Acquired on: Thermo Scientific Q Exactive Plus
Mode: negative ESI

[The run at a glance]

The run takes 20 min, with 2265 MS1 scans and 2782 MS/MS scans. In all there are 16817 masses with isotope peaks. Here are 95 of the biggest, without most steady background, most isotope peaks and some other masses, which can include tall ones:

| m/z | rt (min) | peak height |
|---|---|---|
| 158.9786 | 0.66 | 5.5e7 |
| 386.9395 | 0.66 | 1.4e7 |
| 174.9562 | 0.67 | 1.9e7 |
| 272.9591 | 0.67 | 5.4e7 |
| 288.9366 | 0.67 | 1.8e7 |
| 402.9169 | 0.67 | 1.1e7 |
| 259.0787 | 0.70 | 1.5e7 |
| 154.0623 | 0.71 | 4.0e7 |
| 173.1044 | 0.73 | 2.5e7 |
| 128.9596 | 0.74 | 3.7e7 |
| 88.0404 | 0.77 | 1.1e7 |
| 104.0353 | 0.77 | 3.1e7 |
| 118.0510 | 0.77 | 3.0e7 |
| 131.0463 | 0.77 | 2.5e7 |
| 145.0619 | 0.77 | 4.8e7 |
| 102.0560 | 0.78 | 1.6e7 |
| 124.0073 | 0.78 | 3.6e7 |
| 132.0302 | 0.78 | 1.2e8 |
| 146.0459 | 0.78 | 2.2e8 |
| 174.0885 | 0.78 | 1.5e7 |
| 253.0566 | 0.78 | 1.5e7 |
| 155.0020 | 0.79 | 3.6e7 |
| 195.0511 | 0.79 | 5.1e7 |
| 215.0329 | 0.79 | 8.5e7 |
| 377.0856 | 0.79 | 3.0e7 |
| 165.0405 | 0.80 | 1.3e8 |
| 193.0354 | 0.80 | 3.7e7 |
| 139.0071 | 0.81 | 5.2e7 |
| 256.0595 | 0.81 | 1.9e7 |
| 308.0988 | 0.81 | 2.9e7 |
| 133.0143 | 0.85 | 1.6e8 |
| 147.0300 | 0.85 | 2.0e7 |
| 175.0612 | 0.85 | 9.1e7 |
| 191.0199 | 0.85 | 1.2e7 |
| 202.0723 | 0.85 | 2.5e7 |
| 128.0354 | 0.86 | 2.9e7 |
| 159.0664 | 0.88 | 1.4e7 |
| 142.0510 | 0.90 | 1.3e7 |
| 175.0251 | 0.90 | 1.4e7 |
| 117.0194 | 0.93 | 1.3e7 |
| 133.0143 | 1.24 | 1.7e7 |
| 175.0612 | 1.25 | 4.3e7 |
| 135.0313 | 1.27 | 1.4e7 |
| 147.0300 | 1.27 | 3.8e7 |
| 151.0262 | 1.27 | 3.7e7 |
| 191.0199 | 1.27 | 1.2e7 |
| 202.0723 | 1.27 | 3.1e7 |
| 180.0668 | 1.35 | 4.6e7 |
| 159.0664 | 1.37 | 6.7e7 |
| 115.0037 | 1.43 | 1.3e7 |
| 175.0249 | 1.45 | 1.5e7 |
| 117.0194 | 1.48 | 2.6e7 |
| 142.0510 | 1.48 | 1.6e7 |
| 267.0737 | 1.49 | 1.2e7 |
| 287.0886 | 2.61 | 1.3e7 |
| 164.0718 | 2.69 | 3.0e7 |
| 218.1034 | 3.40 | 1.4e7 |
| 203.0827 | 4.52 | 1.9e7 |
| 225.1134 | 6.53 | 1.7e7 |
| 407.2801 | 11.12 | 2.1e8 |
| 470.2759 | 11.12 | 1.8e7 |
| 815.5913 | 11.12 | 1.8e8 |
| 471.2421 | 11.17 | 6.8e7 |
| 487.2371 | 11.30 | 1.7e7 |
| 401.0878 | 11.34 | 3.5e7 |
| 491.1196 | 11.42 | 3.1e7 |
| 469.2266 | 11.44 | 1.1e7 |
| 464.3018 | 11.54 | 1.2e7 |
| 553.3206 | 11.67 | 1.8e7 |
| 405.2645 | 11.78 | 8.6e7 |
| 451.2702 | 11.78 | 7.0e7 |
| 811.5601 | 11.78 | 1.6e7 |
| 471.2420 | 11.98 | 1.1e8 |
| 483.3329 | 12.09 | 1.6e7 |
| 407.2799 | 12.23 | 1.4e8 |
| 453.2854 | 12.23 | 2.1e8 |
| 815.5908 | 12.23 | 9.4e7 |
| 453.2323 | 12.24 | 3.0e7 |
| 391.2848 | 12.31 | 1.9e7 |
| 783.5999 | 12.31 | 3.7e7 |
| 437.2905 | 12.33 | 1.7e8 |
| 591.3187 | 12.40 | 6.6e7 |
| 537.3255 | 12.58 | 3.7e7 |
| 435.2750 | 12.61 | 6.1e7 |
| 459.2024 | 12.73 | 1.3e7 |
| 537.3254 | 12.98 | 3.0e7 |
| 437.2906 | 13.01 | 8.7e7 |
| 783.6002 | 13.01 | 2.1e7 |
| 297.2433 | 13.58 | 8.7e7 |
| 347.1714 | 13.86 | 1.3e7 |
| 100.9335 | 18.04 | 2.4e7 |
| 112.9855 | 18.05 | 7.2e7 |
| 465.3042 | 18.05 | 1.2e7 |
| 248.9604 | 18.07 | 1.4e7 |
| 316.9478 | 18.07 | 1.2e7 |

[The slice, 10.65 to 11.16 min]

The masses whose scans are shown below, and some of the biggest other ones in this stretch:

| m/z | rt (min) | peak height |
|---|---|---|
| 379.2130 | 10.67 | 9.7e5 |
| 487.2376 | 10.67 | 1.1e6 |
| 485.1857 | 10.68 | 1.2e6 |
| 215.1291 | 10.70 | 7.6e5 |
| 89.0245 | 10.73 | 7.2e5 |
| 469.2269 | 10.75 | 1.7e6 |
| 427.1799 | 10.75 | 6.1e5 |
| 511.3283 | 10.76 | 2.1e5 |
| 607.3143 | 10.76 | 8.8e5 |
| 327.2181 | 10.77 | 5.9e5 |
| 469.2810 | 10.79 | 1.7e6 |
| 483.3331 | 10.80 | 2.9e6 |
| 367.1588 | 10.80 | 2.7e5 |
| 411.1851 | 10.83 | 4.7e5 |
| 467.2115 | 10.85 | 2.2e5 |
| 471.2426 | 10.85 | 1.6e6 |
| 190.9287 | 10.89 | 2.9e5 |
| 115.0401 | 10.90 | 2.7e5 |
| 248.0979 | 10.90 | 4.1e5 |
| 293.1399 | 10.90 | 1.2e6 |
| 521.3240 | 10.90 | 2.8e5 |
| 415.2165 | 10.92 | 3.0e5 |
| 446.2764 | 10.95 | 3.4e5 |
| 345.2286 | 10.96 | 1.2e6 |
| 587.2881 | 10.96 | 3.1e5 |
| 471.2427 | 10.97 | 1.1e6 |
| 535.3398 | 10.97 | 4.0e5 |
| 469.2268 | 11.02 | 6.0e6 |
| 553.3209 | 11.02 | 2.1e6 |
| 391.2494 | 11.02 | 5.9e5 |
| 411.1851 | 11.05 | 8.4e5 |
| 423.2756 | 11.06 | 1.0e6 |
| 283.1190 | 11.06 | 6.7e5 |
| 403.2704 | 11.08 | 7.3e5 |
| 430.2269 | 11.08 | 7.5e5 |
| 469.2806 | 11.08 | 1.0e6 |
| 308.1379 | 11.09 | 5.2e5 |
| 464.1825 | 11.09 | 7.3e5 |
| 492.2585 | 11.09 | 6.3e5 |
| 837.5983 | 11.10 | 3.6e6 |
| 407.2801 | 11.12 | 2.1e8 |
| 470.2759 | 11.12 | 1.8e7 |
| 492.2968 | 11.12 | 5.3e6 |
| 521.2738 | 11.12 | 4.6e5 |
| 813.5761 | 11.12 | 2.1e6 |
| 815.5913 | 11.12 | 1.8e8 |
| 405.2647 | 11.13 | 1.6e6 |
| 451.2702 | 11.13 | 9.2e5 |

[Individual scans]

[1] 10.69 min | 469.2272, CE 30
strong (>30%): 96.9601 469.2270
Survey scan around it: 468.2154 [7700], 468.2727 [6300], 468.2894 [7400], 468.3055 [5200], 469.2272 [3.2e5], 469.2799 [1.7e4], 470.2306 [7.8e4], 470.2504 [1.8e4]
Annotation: Best ion formula, uncertain: C24H37O7S-.
Assigned peaks: 96.9601 HO4S-; 469.2270 precursor

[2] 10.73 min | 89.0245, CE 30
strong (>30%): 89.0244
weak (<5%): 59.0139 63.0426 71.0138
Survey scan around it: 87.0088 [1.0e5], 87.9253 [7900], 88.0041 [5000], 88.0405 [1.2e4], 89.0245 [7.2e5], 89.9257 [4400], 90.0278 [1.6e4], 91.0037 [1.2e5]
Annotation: Composition C3H5O3-; not identified further. Possibly formed in the source.
Assigned peaks: 59.0139 C2H3O2- (CH2O lost); 71.0138 C3H3O2- (H2O lost); 89.0244 precursor

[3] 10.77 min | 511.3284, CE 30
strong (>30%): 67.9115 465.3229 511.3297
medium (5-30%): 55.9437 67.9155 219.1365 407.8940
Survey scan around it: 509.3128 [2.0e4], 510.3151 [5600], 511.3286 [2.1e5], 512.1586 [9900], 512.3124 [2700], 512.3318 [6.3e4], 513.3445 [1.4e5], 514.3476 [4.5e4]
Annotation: Best ion formula, uncertain: C28H47O8-.

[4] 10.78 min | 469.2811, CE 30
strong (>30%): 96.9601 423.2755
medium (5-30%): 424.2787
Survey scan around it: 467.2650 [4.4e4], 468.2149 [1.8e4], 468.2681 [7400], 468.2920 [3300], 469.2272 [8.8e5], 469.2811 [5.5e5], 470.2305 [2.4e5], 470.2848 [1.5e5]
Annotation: Best ion formula, uncertain: C25H41O8-. Likely class: Steroids and steroid derivatives. The spectrum may be mixed.
Assigned peaks: 423.2755 C24H39O6- (CH2O2 lost)

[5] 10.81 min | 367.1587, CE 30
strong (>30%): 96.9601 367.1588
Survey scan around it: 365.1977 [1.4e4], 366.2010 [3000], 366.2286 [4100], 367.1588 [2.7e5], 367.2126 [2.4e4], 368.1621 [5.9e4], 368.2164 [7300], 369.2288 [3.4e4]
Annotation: Tentatively dehydroepiandrosterone sulfate, CC12CCC3C(CC=C4CC(OS(=O)(=O)O)CCC43C)C1CCC2=O (C19H28O5S, [M-H]-). Likely class: Steroids and steroid derivatives.
Assigned peaks: 96.9601 HO4S-; 367.1588 precursor
Possible structures for C19H28O5S [M-H]- (probability): dehydroepiandrosterone sulfate, CC12CCC3C(CC=C4CC(OS(=O)(=O)O)CCC43C)C1CCC2=O (0.62); CC1CC2C(CC=C3CC(OS(=O)(=O)O)CCC32C)C2CCC(=O)C12 (0.12); testosterone sulfate, CC12CCC(=O)C=C1CCC1C2CCC2(C)C(OS(=O)(=O)O)CCC12 (0.05); none of these (0.21)

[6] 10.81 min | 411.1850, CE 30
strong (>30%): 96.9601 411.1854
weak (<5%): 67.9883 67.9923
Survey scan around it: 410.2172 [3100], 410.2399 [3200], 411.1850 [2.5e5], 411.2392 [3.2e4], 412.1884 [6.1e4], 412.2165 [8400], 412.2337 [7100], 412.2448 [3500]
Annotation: Best ion formula, uncertain: C21H31O6S-.
Assigned peaks: 96.9601 HO4S-; 411.1854 precursor
Possible structures for C21H32O6S [M-H]- (probability): CC(=O)C1CCC2C3CC(O)C4CC(OS(=O)(=O)O)CCC4(C)C3=CCC12C (0.10); 17-Hydroxypregnenolone sulfate, CC(=O)C1(O)CCC2C3CC=C4CC(OS(=O)(=O)O)CCC4(C)C3CCC21C (0.07); CC(OS(=O)(=O)O)C1(O)CCC2C3CCC4=CC(=O)CCC4(C)C3CCC21C (0.04); none of these (0.79)

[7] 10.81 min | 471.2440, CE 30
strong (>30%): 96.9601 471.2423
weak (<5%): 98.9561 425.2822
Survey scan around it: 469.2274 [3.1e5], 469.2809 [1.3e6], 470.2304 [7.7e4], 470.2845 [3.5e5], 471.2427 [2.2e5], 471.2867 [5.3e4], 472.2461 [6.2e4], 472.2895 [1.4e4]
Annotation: Best ion formula, uncertain: C24H39O7S-. Likely class: Steroids and steroid derivatives.
Assigned peaks: 96.9601 HO4S-; 471.2423 precursor
Possible structures for C24H40O7S [M-H]- (probability): 3-Ketopetromyzonol sulfate, CC(CCCOS(=O)(=O)O)C1CCC2C3C(O)CC4CC(=O)CCC4(C)C3CC(O)C12C (0.11); CC(CCC(=O)O)C1CCC2C3CCC4CC(OS(=O)(=O)O)CCC4(C)C3CC(O)C12C (0.09); Ursodeoxycholic acid 3-sulfate, CC(CCC(=O)O)C1CCC2C3C(O)CC4CC(OS(=O)(=O)O)CCC4(C)C3CCC12C (0.09); deoxycholic acid 12-sulfate, CC(CCC(=O)O)C1CCC2C3CCC4CC(O)CCC4(C)C3CC(OS(=O)(=O)O)C12C (0.07); none of these (0.64)

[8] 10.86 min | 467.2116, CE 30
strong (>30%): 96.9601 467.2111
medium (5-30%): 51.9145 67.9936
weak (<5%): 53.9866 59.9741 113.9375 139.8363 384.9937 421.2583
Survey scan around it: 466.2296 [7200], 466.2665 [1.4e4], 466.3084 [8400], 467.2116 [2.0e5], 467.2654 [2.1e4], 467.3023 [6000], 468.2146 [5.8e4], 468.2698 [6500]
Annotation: Best ion formula, uncertain: C24H35O7S-. Another ion of the same compound would help confirm this.
Assigned peaks: 96.9601 HO4S-; 467.2111 precursor

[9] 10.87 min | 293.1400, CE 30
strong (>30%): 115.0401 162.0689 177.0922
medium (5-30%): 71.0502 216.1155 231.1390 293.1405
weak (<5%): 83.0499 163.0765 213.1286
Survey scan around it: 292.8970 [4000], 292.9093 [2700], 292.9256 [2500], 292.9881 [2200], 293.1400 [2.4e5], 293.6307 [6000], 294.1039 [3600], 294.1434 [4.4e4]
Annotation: Composition C16H21O5-; not identified further.
Assigned peaks: 71.0502 C4H7O-; 115.0401 C5H7O3-; 162.0689 C10H10O2-•; 163.0765 C10H11O2-; 177.0922 C11H13O2-; 213.1286 C15H17O- (CH4O4 lost); 216.1155 C14H16O2-•; 231.1390 C15H19O2- (CH2O3 lost); 293.1405 precursor

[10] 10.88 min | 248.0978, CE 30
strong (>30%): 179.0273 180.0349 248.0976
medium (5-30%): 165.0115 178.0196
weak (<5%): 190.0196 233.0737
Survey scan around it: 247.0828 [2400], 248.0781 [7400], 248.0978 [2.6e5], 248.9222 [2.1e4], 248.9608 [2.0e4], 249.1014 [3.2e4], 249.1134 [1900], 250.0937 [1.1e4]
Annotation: Likely formula C11H15N5S ([M-H]-, ion C11H14N5S-). Likely class: Imidazopyrimidines.
Assigned peaks: 165.0115 C5H3N5S-•; 178.0196 C6H4N5S- (C5H10 lost); 179.0273 C6H5N5S-•; 180.0349 C6H6N5S- (C5H8 lost); 190.0196 C7H4N5S- (C4H10 lost); 248.0976 precursor
Possible structures for C11H15N5S [M-H]- (probability): N-(3-methylbut-2-enyl)-2-methylsulfanyl-7H-purin-6-amine, CSc1nc(NCC=C(C)C)c2[nH]cnc2n1 (0.43); N-(3-methylbut-2-enyl)-8-methylsulfanyl-7H-purin-6-amine, CSc1nc2ncnc(NCC=C(C)C)c2[nH]1 (0.09); none of these (0.48)

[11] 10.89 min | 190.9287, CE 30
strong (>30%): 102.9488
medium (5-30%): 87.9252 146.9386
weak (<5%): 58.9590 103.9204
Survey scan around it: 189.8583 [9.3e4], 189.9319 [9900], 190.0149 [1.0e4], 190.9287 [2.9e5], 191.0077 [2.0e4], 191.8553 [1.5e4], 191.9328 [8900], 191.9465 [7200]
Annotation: Reads as inorganic or metal-containing ion.

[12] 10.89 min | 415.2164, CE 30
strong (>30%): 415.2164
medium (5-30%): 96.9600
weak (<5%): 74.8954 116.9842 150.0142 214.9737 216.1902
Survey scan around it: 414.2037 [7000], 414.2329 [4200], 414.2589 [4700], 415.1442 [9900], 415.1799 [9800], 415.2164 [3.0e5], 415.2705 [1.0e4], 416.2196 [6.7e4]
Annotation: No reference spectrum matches. Candidate ion formulas, none certain: C21H35O6S- 0.24.

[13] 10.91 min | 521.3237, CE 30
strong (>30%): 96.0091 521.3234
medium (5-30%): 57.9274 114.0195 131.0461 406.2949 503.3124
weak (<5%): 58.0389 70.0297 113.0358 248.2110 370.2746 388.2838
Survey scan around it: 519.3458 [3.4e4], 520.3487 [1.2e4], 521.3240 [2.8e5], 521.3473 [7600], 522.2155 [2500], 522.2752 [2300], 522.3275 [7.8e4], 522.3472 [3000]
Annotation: Level 3: C28H46N2O7 | [M-H]- | Asn-CA or isomer | C(=O)(O)C(CC(N)=O)NC(=O)CCC(C)C1CCC2C3C(O)CC4CC(O)CCC4(C)C3CC(O)C12C.
Assigned peaks: 70.0297 C3H4NO-; 96.0091 C4H2NO2-; 113.0358 C4H5N2O2-; 114.0195 C4H4NO3-; 131.0461 C4H7N2O3-; 370.2746 C24H36NO2-; 406.2949 C24H40NO4-; 503.3124 C28H43N2O6- (H2O lost); 521.3234 precursor

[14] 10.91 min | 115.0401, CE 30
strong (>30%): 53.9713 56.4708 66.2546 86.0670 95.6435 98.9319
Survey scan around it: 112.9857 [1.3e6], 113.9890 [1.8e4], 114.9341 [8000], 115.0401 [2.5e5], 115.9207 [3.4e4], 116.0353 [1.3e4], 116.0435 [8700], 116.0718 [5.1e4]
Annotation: Appears at about the same time as scan 9, which has this ion among its fragments, so it may be a piece broken off in the ion source. From this scan alone: Composition C5H7O3-; not identified further. Some main peaks are unassigned, so the spectrum may be mixed.

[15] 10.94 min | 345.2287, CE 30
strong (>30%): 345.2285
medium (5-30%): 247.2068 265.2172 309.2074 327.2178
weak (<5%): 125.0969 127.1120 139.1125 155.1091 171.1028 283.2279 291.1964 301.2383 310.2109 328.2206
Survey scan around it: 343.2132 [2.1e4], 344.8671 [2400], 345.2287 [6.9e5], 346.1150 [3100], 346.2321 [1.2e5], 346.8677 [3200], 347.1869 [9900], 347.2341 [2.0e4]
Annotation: Likely formula C18H34O6 ([M-H]-, ion C18H33O6-). Likely class: Fatty Acyls.
Assigned peaks: 125.0969 C8H13O-; 139.1125 C9H15O-; 171.1028 C9H15O3-; 247.2068 C17H27O-; 265.2172 C17H29O2- (CH4O4 lost); 283.2279 C17H31O3- (CH2O3 lost); 291.1964 C18H27O3- (3 H2O lost); 301.2383 C17H33O4- (CO2 lost); 309.2074 C18H29O4- (2 H2O lost); 327.2178 C18H31O5- (H2O lost); 345.2285 precursor

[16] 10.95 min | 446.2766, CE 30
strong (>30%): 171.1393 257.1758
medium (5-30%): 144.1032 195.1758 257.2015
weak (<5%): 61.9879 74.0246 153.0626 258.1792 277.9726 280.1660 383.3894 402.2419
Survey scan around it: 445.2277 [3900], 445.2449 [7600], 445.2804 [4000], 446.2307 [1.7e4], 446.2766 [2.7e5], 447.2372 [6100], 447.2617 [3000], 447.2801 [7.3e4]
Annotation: Best ion formula, uncertain: C22H40NO8-. Likely class: Fatty Acyls.
Assigned peaks: 144.1032 C7H14NO2-; 171.1393 C10H19O2-; 195.1758 C13H23O-; 257.1758 C14H25O4-

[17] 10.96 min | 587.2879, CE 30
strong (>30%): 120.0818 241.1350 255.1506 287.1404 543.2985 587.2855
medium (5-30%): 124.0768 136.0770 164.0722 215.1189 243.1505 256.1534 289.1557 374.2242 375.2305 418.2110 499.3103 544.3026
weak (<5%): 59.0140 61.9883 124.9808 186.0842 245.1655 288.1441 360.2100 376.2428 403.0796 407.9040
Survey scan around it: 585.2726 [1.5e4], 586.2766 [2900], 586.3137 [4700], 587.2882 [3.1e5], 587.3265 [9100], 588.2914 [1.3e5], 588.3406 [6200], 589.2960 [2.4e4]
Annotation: Likely formula C33H40N4O6 ([M-H]-, ion C33H39N4O6-). Likely class: Tetrapyrroles and derivatives.
Assigned peaks: 59.0140 C2H3O2-; 120.0818 C8H10N-; 124.0768 C7H10NO-; 136.0770 C8H10NO-; 164.0722 C9H10NO2-; 215.1189 C13H15N2O-; 241.1350 C15H17N2O-; 243.1505 C15H19N2O-; 255.1506 C16H19N2O-; 287.1404 C16H19N2O3-; 289.1557 C16H21N2O3-; 374.2242 C24H28N3O-; 543.2985 C32H39N4O4- (CO2 lost); 587.2855 precursor
Possible structures for C33H40N4O6 [M-H]- (probability): CCC1=C(C)C(C=c2[nH]c(=Cc3[nH]c(CC4NC(=O)C(C)=C4CC)c(C)c3CCC(=O)O)c(CCC(=O)O)c2C)=NC1=O (0.26); C=CC1=C(C)C(=O)NC1Cc1[nH]c(Cc2[nH]c3c(c2C)C(=O)CC3=C2NC(C(=O)O)C(C)C2CCC(=O)O)c(CC)c1C (0.07); CCC1=C(C)C(=O)NC1=Cc1[nH]c(Cc2[nH]c(C=C3NC(=O)C(C)=C3CC)c(CCC(=O)O)c2C)c(C)c1CCC(=O)O (0.04); none of these (0.63)

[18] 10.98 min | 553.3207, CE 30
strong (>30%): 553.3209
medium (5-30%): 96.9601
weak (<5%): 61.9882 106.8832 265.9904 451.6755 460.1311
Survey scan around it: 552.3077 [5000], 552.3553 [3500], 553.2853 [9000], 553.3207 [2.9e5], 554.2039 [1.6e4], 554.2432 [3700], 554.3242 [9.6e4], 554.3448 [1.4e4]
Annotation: Best ion formula, uncertain: C30H49O7S-. This scan alone may not settle the call.
Assigned peaks: 96.9601 HO4S-; 553.3209 precursor

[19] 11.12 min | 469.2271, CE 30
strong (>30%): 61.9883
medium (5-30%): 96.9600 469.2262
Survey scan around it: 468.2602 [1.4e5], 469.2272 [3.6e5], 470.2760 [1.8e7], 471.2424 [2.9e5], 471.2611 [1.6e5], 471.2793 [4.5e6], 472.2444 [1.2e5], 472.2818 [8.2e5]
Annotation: Composition C24H37O7S-; not identified further. This scan alone may not settle the call. Some main peaks are unassigned, so the spectrum may be mixed.

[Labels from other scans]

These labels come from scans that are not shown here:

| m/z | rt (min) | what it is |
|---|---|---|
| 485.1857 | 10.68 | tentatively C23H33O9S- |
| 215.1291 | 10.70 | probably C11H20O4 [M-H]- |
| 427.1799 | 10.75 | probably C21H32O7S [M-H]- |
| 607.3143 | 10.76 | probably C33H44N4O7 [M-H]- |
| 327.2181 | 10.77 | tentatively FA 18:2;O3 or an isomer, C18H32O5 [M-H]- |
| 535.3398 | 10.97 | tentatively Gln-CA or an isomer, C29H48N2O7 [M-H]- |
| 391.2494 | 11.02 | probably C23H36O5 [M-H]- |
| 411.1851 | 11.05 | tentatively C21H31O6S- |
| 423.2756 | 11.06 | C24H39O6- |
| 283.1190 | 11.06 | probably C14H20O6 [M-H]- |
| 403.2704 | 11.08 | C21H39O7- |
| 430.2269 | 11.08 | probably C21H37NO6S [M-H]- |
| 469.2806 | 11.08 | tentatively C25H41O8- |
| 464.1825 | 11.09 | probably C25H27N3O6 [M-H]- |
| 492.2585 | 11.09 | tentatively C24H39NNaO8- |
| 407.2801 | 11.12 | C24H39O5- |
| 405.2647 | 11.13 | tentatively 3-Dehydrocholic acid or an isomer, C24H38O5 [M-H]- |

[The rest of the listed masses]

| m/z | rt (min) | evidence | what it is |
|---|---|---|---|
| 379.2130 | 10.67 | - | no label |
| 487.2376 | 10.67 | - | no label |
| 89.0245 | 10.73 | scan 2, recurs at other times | C3H5O3- (perhaps background, or a peak's tail) |
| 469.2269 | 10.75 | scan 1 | tentatively C24H37O7S- |
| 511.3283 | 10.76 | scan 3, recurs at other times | tentatively C28H47O8- (perhaps background, or a peak's tail) |
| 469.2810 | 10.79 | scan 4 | tentatively C25H41O8- (the spectrum may be mixed) |
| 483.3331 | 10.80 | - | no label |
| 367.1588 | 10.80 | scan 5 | tentatively dehydroepiandrosterone sulfate, C19H28O5S [M-H]- |
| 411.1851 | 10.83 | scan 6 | tentatively C21H31O6S- |
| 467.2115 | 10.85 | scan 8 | tentatively C24H35O7S- |
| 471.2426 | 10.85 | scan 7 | tentatively C24H39O7S- |
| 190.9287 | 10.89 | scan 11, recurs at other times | probably an inorganic or metal-containing ion (perhaps background, or a peak's tail) |
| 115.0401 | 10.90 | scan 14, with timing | C5H7O3-, probably an in-source fragment of the molecule that gives 293.1399 (C16H21O5-) |
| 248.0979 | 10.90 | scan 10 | probably C11H15N5S [M-H]- |
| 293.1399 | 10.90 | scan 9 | C16H21O5- |
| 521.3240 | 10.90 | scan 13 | tentatively Asn-CA or an isomer, C28H46N2O7 [M-H]- |
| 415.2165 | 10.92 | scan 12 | no label |
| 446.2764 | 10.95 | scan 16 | tentatively C22H40NO8- |
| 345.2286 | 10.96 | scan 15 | probably C18H34O6 [M-H]- |
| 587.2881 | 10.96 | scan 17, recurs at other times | probably C33H40N4O6 [M-H]- (perhaps background, or a peak's tail) |
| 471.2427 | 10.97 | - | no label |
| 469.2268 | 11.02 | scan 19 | probably C24H37O7S- (the spectrum may be mixed) |
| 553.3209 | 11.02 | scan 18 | tentatively C30H49O7S- |
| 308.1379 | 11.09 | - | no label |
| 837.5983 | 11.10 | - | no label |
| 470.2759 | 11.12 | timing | probably [M+NO3]- of the molecule that gives 407.2801 (C24H40O5) |
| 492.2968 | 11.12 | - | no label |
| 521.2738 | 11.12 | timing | probably [M+CF3COO]- of the molecule that gives 407.2801 (C24H40O5) |
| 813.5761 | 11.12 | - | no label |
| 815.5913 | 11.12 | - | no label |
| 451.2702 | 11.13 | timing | probably [M+HCOO]- of the molecule that gives 405.2647 (tentatively 3-Dehydrocholic acid or an isomer) |

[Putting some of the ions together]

- At 11.12 min, 3 masses probably come from one molecule, C24H40O5: 407.2801 [M-H]-, 470.2759 [M+NO3]- and 521.2738 [M+CF3COO]-.
- At 11.13 min, 2 masses probably come from one molecule, tentatively 3-Dehydrocholic acid or an isomer (C24H38O5): 405.2647 [M-H]- and 451.2702 [M+HCOO]-.